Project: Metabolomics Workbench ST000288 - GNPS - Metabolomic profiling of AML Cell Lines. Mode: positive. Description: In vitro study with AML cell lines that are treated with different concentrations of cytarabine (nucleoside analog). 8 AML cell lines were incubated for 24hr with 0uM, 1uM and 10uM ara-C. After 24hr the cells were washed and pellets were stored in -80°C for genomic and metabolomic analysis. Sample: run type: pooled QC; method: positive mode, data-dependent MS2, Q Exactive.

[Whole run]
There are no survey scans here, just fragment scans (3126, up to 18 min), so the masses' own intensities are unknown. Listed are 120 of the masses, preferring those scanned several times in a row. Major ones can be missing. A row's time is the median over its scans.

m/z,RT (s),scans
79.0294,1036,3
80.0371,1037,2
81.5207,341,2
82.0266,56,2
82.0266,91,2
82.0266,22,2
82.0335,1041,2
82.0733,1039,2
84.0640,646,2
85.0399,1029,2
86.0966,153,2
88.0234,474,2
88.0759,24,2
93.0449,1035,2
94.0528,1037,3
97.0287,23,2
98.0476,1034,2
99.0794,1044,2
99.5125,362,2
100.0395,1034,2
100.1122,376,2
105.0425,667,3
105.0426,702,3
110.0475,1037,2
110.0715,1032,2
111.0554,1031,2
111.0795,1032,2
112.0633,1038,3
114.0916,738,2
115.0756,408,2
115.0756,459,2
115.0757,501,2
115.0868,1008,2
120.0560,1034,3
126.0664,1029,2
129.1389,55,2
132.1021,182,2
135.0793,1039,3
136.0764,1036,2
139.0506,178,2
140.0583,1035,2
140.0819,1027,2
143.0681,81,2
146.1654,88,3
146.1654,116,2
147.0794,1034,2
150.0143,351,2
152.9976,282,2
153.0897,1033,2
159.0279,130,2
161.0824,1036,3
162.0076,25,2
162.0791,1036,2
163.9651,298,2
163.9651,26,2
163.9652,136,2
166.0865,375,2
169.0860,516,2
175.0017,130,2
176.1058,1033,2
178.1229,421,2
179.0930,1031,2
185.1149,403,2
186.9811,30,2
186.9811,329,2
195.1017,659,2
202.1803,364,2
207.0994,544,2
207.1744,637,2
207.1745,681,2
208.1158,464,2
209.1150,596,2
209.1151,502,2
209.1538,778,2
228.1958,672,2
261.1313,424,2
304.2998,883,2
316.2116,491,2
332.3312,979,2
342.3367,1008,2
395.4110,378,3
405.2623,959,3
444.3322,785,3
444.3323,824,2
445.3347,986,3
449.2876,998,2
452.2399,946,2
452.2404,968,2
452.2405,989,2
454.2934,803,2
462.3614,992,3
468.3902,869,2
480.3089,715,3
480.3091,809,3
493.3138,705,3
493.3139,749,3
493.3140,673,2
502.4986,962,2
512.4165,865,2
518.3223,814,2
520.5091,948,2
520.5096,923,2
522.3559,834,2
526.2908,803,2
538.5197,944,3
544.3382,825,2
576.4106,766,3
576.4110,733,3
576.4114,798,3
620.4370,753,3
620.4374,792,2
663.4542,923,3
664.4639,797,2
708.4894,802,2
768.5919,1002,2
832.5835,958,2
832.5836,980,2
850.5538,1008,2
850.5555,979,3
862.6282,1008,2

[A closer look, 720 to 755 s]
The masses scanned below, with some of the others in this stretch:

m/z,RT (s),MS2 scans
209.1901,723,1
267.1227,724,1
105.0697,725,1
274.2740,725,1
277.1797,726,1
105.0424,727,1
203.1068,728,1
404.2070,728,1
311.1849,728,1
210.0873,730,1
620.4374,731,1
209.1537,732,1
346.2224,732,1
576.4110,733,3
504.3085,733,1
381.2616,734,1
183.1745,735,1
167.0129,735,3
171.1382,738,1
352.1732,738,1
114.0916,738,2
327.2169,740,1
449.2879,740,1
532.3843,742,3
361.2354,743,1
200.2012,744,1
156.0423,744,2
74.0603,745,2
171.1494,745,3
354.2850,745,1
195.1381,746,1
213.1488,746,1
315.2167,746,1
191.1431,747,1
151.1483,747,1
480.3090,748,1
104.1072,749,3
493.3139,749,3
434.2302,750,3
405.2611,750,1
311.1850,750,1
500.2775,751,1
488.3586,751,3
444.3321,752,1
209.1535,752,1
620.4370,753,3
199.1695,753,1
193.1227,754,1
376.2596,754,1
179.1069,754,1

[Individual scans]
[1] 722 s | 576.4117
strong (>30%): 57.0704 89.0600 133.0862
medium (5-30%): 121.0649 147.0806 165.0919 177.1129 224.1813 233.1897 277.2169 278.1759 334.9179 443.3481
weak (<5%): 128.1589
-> C30H58NO9+; most likely C30H54O9 as [M+NH4]+. No structure assigned.
Candidates for C30H54O9 [M+NH4]+, with the chance of each: Anapoe-X-114, CC(C)(C)CC(C)(C)c1ccc(OCCOCCOCCOCCOCCOCCOCCOCCO)cc1 (59%); other (41%)
Peak assignments: 57.0704 = C4H9+; 89.0600 = C4H9O2+; 121.0649 = C8H9O+; 133.0862 = C6H13O3+; 147.0806 = C10H11O+; 165.0919 = C10H13O2+; 177.1129 = C8H17O4+; 233.1897 = C16H25O+; 277.2169 = C18H29O2+; 278.1759 = C16H24NO3+

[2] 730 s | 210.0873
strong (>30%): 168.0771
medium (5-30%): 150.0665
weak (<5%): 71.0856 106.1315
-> C9H12N3O3+; most likely C9H11N3O3 as [M+H]+. No structure assigned.
Peak assignments: 150.0665 = C7H8N3O+ (C2H4O2 lost); 168.0771 = C7H10N3O2+ (C2H2O lost)

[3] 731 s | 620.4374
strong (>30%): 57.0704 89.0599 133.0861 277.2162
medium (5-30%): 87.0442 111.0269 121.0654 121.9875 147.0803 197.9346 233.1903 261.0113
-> Level 3: related to the [M+NH4]+ ion of Nonoxynol-9, CCCCCCCCCc1ccc(OCCOCCOCCOCCOCCOCCOCCOCCOCCO)cc1, with -CH2 (-14.0157 Da). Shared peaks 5, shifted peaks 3. That gives C32H58O10 ([M+NH4]+). The scaffold is a hypothesis.
Peak assignments: 57.0704 = C4H9+; 87.0442 = C4H7O2+; 89.0599 = C4H9O2+; 121.0654 = C8H9O+; 133.0861 = C6H13O3+; 147.0803 = C10H11O+; 233.1903 = C16H25O+; 277.2162 = C18H29O2+

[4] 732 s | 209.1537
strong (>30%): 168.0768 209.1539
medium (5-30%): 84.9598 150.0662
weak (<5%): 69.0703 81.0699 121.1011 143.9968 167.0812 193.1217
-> Ion formula probably C13H21O2+. This spectrum alone may not be enough to confirm it.

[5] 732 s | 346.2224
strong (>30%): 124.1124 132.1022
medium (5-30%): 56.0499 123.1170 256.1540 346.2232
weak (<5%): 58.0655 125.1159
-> Precursor ion composition C17H32NO6+; no structure assigned.
Peak assignments: 56.0499 = C3H6N+; 58.0655 = C3H8N+; 123.1170 = C9H15+; 124.1124 = C8H14N+; 132.1022 = C6H14NO2+; 256.1540 = C13H22NO4+ (C4H10O2 lost); 346.2232 = precursor

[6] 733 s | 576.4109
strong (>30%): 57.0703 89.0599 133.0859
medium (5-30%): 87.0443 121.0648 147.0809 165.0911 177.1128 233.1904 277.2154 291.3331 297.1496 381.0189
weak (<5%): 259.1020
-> [M+NH4]+ of C30H54O9; best candidate, uncertain: Anapoe-X-114, CC(C)(C)CC(C)(C)c1ccc(OCCOCCOCCOCCOCCOCCOCCOCCO)cc1.
Candidates for C30H54O9 [M+NH4]+, with the chance of each: Anapoe-X-114, CC(C)(C)CC(C)(C)c1ccc(OCCOCCOCCOCCOCCOCCOCCOCCO)cc1 (51%); CCCCCCCCc1ccc(OCCOCCOCCOCCOCCOCCOCCOCCO)cc1 (11%); other (38%)
Peak assignments: 57.0703 = C4H9+; 87.0443 = C4H7O2+; 89.0599 = C4H9O2+; 121.0648 = C8H9O+; 133.0859 = C6H13O3+; 147.0809 = C10H11O+; 165.0911 = C10H13O2+; 177.1128 = C8H17O4+; 233.1904 = C16H25O+; 259.1020 = C8H19O9+; 297.1496 = C19H21O3+

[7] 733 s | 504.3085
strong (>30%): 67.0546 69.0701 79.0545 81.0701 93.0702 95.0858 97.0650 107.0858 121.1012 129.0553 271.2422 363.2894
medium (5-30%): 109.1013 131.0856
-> Level 3: LPE 20:3 | C25H46NO7P | [M+H]+.
Peak assignments: 67.0546 = C5H7+; 69.0701 = C5H9+; 79.0545 = C6H7+; 81.0701 = C6H9+; 93.0702 = C7H9+; 95.0858 = C7H11+; 97.0650 = C6H9O+; 107.0858 = C8H11+; 109.1013 = C8H13+; 121.1012 = C9H13+; 129.0553 = C6H9O3+; 131.0856 = C10H11+; 271.2422 = C20H31+; 363.2894 = C23H39O3+

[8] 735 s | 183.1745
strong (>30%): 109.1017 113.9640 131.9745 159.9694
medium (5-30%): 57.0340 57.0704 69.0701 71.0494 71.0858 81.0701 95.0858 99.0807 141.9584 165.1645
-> C12H23O+; most likely C12H22O as [M+H]+. No structure assigned. Much of the strong signal is not assigned to this ion.

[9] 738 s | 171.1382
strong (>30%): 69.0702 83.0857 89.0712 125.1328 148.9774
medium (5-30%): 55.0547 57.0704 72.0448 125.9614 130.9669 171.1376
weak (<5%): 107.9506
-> C10H19O2+; most likely C10H18O2 as [M+H]+. No structure assigned.
Peak assignments: 55.0547 = C4H7+; 57.0704 = C4H9+; 69.0702 = C5H9+; 83.0857 = C6H11+ (C4H8O2 lost); 125.1328 = C9H17+ (CH2O2 lost); 171.1376 = precursor

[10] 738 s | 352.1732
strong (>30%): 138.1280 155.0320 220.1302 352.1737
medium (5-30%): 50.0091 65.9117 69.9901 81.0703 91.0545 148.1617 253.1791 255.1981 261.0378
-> Ion formula probably C16H27NNaO6+.
Peak assignments: 81.0703 = C6H9+; 91.0545 = C7H7+; 138.1280 = C9H16N+; 155.0320 = C5H8NaO4+; 352.1737 = precursor

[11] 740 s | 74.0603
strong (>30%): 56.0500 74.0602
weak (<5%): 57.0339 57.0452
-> C3H8NO+; most likely C3H7NO as [M+H]+. No structure assigned. This scan alone may not settle the call.
Candidates for C3H7NO [M+H]+, with the chance of each: Aminoacetone, CC(=O)CN (37%); Acetone oxime, CC(C)=NO (6%); N-Methylacetamide, CNC(C)=O (3%); 3-Aminopropanal, NCCC=O (3%); other (51%)
Peak assignments: 56.0500 = C3H6N+ (H2O lost); 57.0339 = C3H5O+ (NH3 lost); 74.0602 = precursor

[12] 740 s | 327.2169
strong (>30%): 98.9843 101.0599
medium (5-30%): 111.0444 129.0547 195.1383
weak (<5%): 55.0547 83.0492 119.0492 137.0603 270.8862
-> No formula scored well. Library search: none.

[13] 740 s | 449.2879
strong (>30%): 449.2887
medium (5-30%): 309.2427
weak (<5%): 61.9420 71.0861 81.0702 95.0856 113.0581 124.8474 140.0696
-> Candidate ion formulas, none certain: C24H42NaO6+ 0.22. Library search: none.

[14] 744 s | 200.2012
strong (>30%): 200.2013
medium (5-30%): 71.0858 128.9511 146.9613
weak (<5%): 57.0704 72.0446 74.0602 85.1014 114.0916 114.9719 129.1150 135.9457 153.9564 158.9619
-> Ion formula probably C12H26NO+. This scan alone may not settle the call.

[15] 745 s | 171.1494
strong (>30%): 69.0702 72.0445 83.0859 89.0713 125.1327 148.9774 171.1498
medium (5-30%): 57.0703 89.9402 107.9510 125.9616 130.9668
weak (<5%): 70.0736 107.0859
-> Ion formula probably C9H19N2O+.
Peak assignments: 57.0703 = C4H9+; 69.0702 = C5H9+; 72.0445 = C3H6NO+ (C6H13N lost); 83.0859 = C6H11+ (C3H8N2O lost); 89.0713 = C3H9N2O+ (C6H10 lost); 107.0859 = C8H11+; 171.1498 = precursor

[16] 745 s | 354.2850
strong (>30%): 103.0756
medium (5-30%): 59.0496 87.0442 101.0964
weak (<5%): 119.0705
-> C17H40NO6+; most likely C17H36O6 as [M+NH4]+. No structure assigned.
Candidates for C17H36O6 [M+NH4]+, with the chance of each: CCCCOCCOCCOCOCCOCCOCCCC (37%); other (63%)
Peak assignments: 59.0496 = C3H7O+; 87.0442 = C4H7O2+; 101.0964 = C6H13O+; 103.0756 = C5H11O2+; 119.0705 = C5H11O3+

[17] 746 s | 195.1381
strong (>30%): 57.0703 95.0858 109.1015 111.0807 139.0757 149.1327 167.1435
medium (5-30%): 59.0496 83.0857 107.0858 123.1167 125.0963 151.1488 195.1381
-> Ion formula C12H19O2+; adduct and structure open.
Peak assignments: 57.0703 = C4H9+; 59.0496 = C3H7O+; 83.0857 = C6H11+; 95.0858 = C7H11+; 107.0858 = C8H11+ (C4H8O2 lost); 109.1015 = C8H13+ (C4H6O2 lost); 111.0807 = C7H11O+ (C5H8O lost); 123.1167 = C9H15+ (C3H4O2 lost); 125.0963 = C8H13O+ (C4H6O lost); 139.0757 = C8H11O2+ (C4H8 lost); 149.1327 = C11H17+ (CH2O2 lost); 151.1488 = C11H19+ (CO2 lost); 167.1435 = C11H19O+ (CO lost); 195.1381 = precursor

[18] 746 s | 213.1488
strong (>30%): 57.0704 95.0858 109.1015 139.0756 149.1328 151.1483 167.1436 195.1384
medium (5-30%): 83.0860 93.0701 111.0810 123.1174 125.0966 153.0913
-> C12H21O3+; most likely C12H20O3 as [M+H]+. No structure assigned.
Peak assignments: 57.0704 = C4H9+; 83.0860 = C6H11+; 93.0701 = C7H9+; 95.0858 = C7H11+; 109.1015 = C8H13+; 111.0810 = C7H11O+; 123.1174 = C9H15+ (C3H6O3 lost); 125.0966 = C8H13O+ (C4H8O2 lost); 139.0756 = C8H11O2+ (C4H10O lost); 149.1328 = C11H17+ (CH2O2 + H2O lost); 151.1483 = C11H19+ (CH2O3 lost); 153.0913 = C9H13O2+ (C3H8O lost); 167.1436 = C11H19O+ (CH2O2 lost); 195.1384 = C12H19O2+ (H2O lost)

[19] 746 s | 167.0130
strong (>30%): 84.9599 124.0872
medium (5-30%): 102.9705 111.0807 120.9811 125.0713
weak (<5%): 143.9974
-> Reads as calcium adduct ion (CaC5H7N2O2+).

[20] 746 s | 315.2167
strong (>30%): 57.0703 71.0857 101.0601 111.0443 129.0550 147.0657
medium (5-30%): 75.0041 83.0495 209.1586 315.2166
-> Ion formula C17H31O5+; adduct and structure open.
Peak assignments: 57.0703 = C4H9+; 71.0857 = C5H11+; 83.0495 = C5H7O+; 101.0601 = C5H9O2+; 111.0443 = C6H7O2+; 129.0550 = C6H9O3+; 147.0657 = C6H11O4+; 315.2166 = precursor

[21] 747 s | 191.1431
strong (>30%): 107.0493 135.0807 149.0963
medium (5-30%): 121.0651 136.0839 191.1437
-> Ion formula C13H19O+; adduct and structure open.
Peak assignments: 107.0493 = C7H7O+ (C6H12 lost); 121.0651 = C8H9O+ (C5H10 lost); 135.0807 = C9H11O+ (C4H8 lost); 149.0963 = C10H13O+ (C3H6 lost); 191.1437 = precursor

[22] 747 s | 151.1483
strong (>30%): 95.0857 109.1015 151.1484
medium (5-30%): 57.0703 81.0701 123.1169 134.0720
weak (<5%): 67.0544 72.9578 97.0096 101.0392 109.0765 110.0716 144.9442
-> Ion formula C11H19+; adduct and structure open.
Peak assignments: 57.0703 = C4H9+ (C7H10 lost); 67.0544 = C5H7+ (C6H12 lost); 81.0701 = C6H9+ (C5H10 lost); 95.0857 = C7H11+ (C4H8 lost); 109.1015 = C8H13+ (C3H6 lost); 123.1169 = C9H15+ (C2H4 lost); 151.1484 = precursor

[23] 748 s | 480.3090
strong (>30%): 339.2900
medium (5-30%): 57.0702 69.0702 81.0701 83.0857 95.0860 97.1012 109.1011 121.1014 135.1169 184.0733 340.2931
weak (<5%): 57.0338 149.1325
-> Ion formula C23H47NO7P+; adduct and structure open.
Peak assignments: 57.0338 = C3H5O+; 57.0702 = C4H9+; 69.0702 = C5H9+; 81.0701 = C6H9+; 83.0857 = C6H11+; 95.0860 = C7H11+; 97.1012 = C7H13+; 109.1011 = C8H13+; 121.1014 = C9H13+; 135.1169 = C10H15+; 149.1325 = C11H17+; 184.0733 = C5H15NO4P+; 339.2900 = C21H39O3+

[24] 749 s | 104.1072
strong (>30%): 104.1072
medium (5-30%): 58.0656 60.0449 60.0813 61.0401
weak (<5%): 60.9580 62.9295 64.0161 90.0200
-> Ion formula C5H14NO+; adduct and structure open. Possibly formed in the source.
Peak assignments: 58.0656 = C3H8N+ (C2H6O lost); 60.0449 = C2H6NO+ (C3H8 lost); 60.0813 = C3H10N+ (C2H4O lost); 104.1072 = precursor

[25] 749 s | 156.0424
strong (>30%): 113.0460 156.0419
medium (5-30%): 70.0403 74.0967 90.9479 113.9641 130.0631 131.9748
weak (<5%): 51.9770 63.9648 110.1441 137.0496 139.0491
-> No formula scored well. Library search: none.

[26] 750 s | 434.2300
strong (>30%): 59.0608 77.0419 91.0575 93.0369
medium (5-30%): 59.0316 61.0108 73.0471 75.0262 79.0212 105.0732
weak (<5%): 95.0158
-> Candidate ion formulas, none certain: C23H36N3OS2+ 0.10. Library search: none.

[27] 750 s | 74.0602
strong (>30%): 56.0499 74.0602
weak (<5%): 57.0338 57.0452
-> C3H8NO+; most likely C3H7NO as [M+H]+. No structure assigned. This scan alone may not settle the call.
Candidates for C3H7NO [M+H]+, with the chance of each: Aminoacetone, CC(=O)CN (37%); Acetone oxime, CC(C)=NO (6%); N-Methylacetamide, CNC(C)=O (3%); 3-Aminopropanal, NCCC=O (3%); other (51%)
Peak assignments: 56.0499 = C3H6N+ (H2O lost); 57.0338 = C3H5O+ (NH3 lost); 74.0602 = precursor

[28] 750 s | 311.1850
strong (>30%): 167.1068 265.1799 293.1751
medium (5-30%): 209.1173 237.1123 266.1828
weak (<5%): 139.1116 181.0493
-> Ion formula probably C17H27O5+. This spectrum alone may not be enough to confirm it.
Peak assignments: 139.1116 = C9H15O+; 167.1068 = C10H15O2+; 181.0493 = C9H9O4+; 209.1173 = C12H17O3+; 237.1123 = C13H17O4+ (C4H10O lost); 265.1799 = C16H25O3+ (CH2O2 lost); 293.1751 = C17H25O4+ (H2O lost)

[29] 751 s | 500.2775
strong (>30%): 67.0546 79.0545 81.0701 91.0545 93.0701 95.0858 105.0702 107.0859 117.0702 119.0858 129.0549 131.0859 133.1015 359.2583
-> Level 3: LPE 20:5 | C25H42NO7P | [M+H]+.
Peak assignments: 67.0546 = C5H7+; 79.0545 = C6H7+; 81.0701 = C6H9+; 91.0545 = C7H7+; 93.0701 = C7H9+; 95.0858 = C7H11+; 105.0702 = C8H9+; 107.0859 = C8H11+; 117.0702 = C9H9+; 119.0858 = C9H11+; 129.0549 = C6H9O3+; 131.0859 = C10H11+; 133.1015 = C10H13+; 359.2583 = C23H35O3+

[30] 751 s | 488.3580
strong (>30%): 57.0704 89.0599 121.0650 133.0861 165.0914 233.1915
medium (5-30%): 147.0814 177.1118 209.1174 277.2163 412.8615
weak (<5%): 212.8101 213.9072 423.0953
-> [M+NH4]+ of C26H46O7, probably CC(C)(C)CC(C)(C)c1ccc(OCCOCCOCCOCCOCCOCCO)cc1.
Candidates for C26H46O7 [M+NH4]+, with the chance of each: CC(C)(C)CC(C)(C)c1ccc(OCCOCCOCCOCCOCCOCCO)cc1 (77%); other (23%)
Peak assignments: 57.0704 = C4H9+ (piece *C(C)(C)C); 121.0650 = C8H9O+; 147.0814 = C10H11O+; 165.0914 = C10H13O2+; 209.1174 = C12H17O3+

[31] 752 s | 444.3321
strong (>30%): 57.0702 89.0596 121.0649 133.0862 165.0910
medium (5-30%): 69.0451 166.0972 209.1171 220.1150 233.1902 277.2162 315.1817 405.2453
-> [M+NH4]+ of C24H42O6, probably CC(C)(C)CC(C)(C)c1ccc(OCCOCCOCCOCCOCCO)cc1.
Candidates for C24H42O6 [M+NH4]+, with the chance of each: CC(C)(C)CC(C)(C)c1ccc(OCCOCCOCCOCCOCCO)cc1 (75%); other (25%)
Peak assignments: 57.0702 = C4H9+ (piece *C(C)(C)C); 121.0649 = C8H9O+; 165.0910 = C10H13O2+; 209.1171 = C12H17O3+; 233.1902 = C16H25O+ (piece *CCOc1ccc(C(C)(C)CC(C)(C)C)cc1); 315.1817 = C16H27O6+ (piece *c1ccc(OCCOCCOCCOCCOCCO)cc1)

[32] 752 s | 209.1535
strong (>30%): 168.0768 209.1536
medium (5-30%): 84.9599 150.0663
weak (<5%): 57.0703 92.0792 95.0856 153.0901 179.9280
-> Ion formula probably C13H21O2+. This ion alone may not settle the call.

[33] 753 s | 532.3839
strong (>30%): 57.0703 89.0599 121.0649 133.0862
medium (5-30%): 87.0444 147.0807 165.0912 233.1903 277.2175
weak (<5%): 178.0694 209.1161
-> [M+NH4]+ of C28H50O8, probably CC(C)(C)CC(C)(C)c1ccc(OCCOCCOCCOCCOCCOCCOCCO)cc1.
Candidates for C28H50O8 [M+NH4]+, with the chance of each: CC(C)(C)CC(C)(C)c1ccc(OCCOCCOCCOCCOCCOCCOCCO)cc1 (78%); other (22%)
Peak assignments: 57.0703 = C4H9+ (piece *C(C)(C)C); 87.0444 = C4H7O2+; 121.0649 = C8H9O+; 147.0807 = C10H11O+; 165.0912 = C10H13O2+; 233.1903 = C16H25O+ (piece *CCOc1ccc(C(C)(C)CC(C)(C)C)cc1); 277.2175 = C18H29O2+ (piece *CCOCCOc1ccc(C(C)(C)CC(C)(C)C)cc1)

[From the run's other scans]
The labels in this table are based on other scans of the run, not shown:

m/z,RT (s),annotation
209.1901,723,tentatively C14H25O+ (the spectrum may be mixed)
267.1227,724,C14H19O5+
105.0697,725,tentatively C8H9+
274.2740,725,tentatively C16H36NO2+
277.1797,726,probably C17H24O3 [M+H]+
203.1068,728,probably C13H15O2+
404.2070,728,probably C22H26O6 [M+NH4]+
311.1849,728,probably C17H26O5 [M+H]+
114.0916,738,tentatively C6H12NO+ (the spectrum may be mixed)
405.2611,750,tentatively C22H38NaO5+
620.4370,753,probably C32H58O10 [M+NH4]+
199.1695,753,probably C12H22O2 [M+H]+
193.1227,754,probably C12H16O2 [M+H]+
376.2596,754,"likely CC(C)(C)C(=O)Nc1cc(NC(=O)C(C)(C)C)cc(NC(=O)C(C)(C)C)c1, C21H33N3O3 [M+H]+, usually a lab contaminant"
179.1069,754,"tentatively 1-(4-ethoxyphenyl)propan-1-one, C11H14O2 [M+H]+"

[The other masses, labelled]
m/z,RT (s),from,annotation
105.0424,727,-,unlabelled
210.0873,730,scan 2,probably C9H11N3O3 [M+H]+
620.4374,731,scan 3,probably C32H58O10 [M+NH4]+
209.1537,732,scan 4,tentatively C13H21O2+
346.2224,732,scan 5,C17H32NO6+
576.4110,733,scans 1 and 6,"tentatively Anapoe-X-114, C30H54O9 [M+NH4]+, usually a lab contaminant"
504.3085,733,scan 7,"LPE 20:3, C25H46NO7P [M+H]+"
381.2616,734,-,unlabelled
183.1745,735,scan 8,probably C12H22O [M+H]+ (the spectrum may be mixed)
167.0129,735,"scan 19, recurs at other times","probably a calcium adduct ion (perhaps background, or a peak's tail)"
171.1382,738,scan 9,probably C10H18O2 [M+H]+
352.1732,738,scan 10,tentatively C16H27NNaO6+
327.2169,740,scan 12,unlabelled
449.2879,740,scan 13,unlabelled
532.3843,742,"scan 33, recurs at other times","likely CC(C)(C)CC(C)(C)c1ccc(OCCOCCOCCOCCOCCOCCOCCO)cc1, C28H50O8 [M+NH4]+, usually a lab contaminant (perhaps background, or a peak's tail)"
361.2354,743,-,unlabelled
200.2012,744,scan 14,tentatively C12H26NO+
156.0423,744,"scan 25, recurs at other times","unlabelled (perhaps background, or a peak's tail)"
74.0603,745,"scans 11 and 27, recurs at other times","probably C3H7NO [M+H]+ (perhaps background, or a peak's tail)"
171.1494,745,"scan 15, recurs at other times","tentatively C9H19N2O+ (perhaps background, or a peak's tail)"
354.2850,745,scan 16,probably C17H36O6 [M+NH4]+
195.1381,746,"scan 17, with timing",probably [M+H-H2O]+ of the molecule that gives 213.1488 (C12H20O3)
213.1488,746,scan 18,probably C12H20O3 [M+H]+
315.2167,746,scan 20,C17H31O5+
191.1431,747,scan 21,C13H19O+
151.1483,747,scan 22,C11H19+
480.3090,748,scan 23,C23H47NO7P+
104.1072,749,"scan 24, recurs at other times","C5H14NO+ (perhaps background, or a peak's tail)"
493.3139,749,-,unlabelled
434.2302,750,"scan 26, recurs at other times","unlabelled (perhaps background, or a peak's tail)"
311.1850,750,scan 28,tentatively C17H27O5+
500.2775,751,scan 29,"LPE 20:5, C25H42NO7P [M+H]+"
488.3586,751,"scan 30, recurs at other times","likely CC(C)(C)CC(C)(C)c1ccc(OCCOCCOCCOCCOCCOCCO)cc1, C26H46O7 [M+NH4]+, usually a lab contaminant (perhaps background, or a peak's tail)"
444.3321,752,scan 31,"likely CC(C)(C)CC(C)(C)c1ccc(OCCOCCOCCOCCOCCO)cc1, C24H42O6 [M+NH4]+, usually a lab contaminant"
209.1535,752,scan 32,tentatively C13H21O2+

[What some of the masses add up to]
- At 746 s, 2 masses probably come from one molecule, C12H20O3: 213.1488 [M+H]+ and 195.1381 [M+H-H2O]+.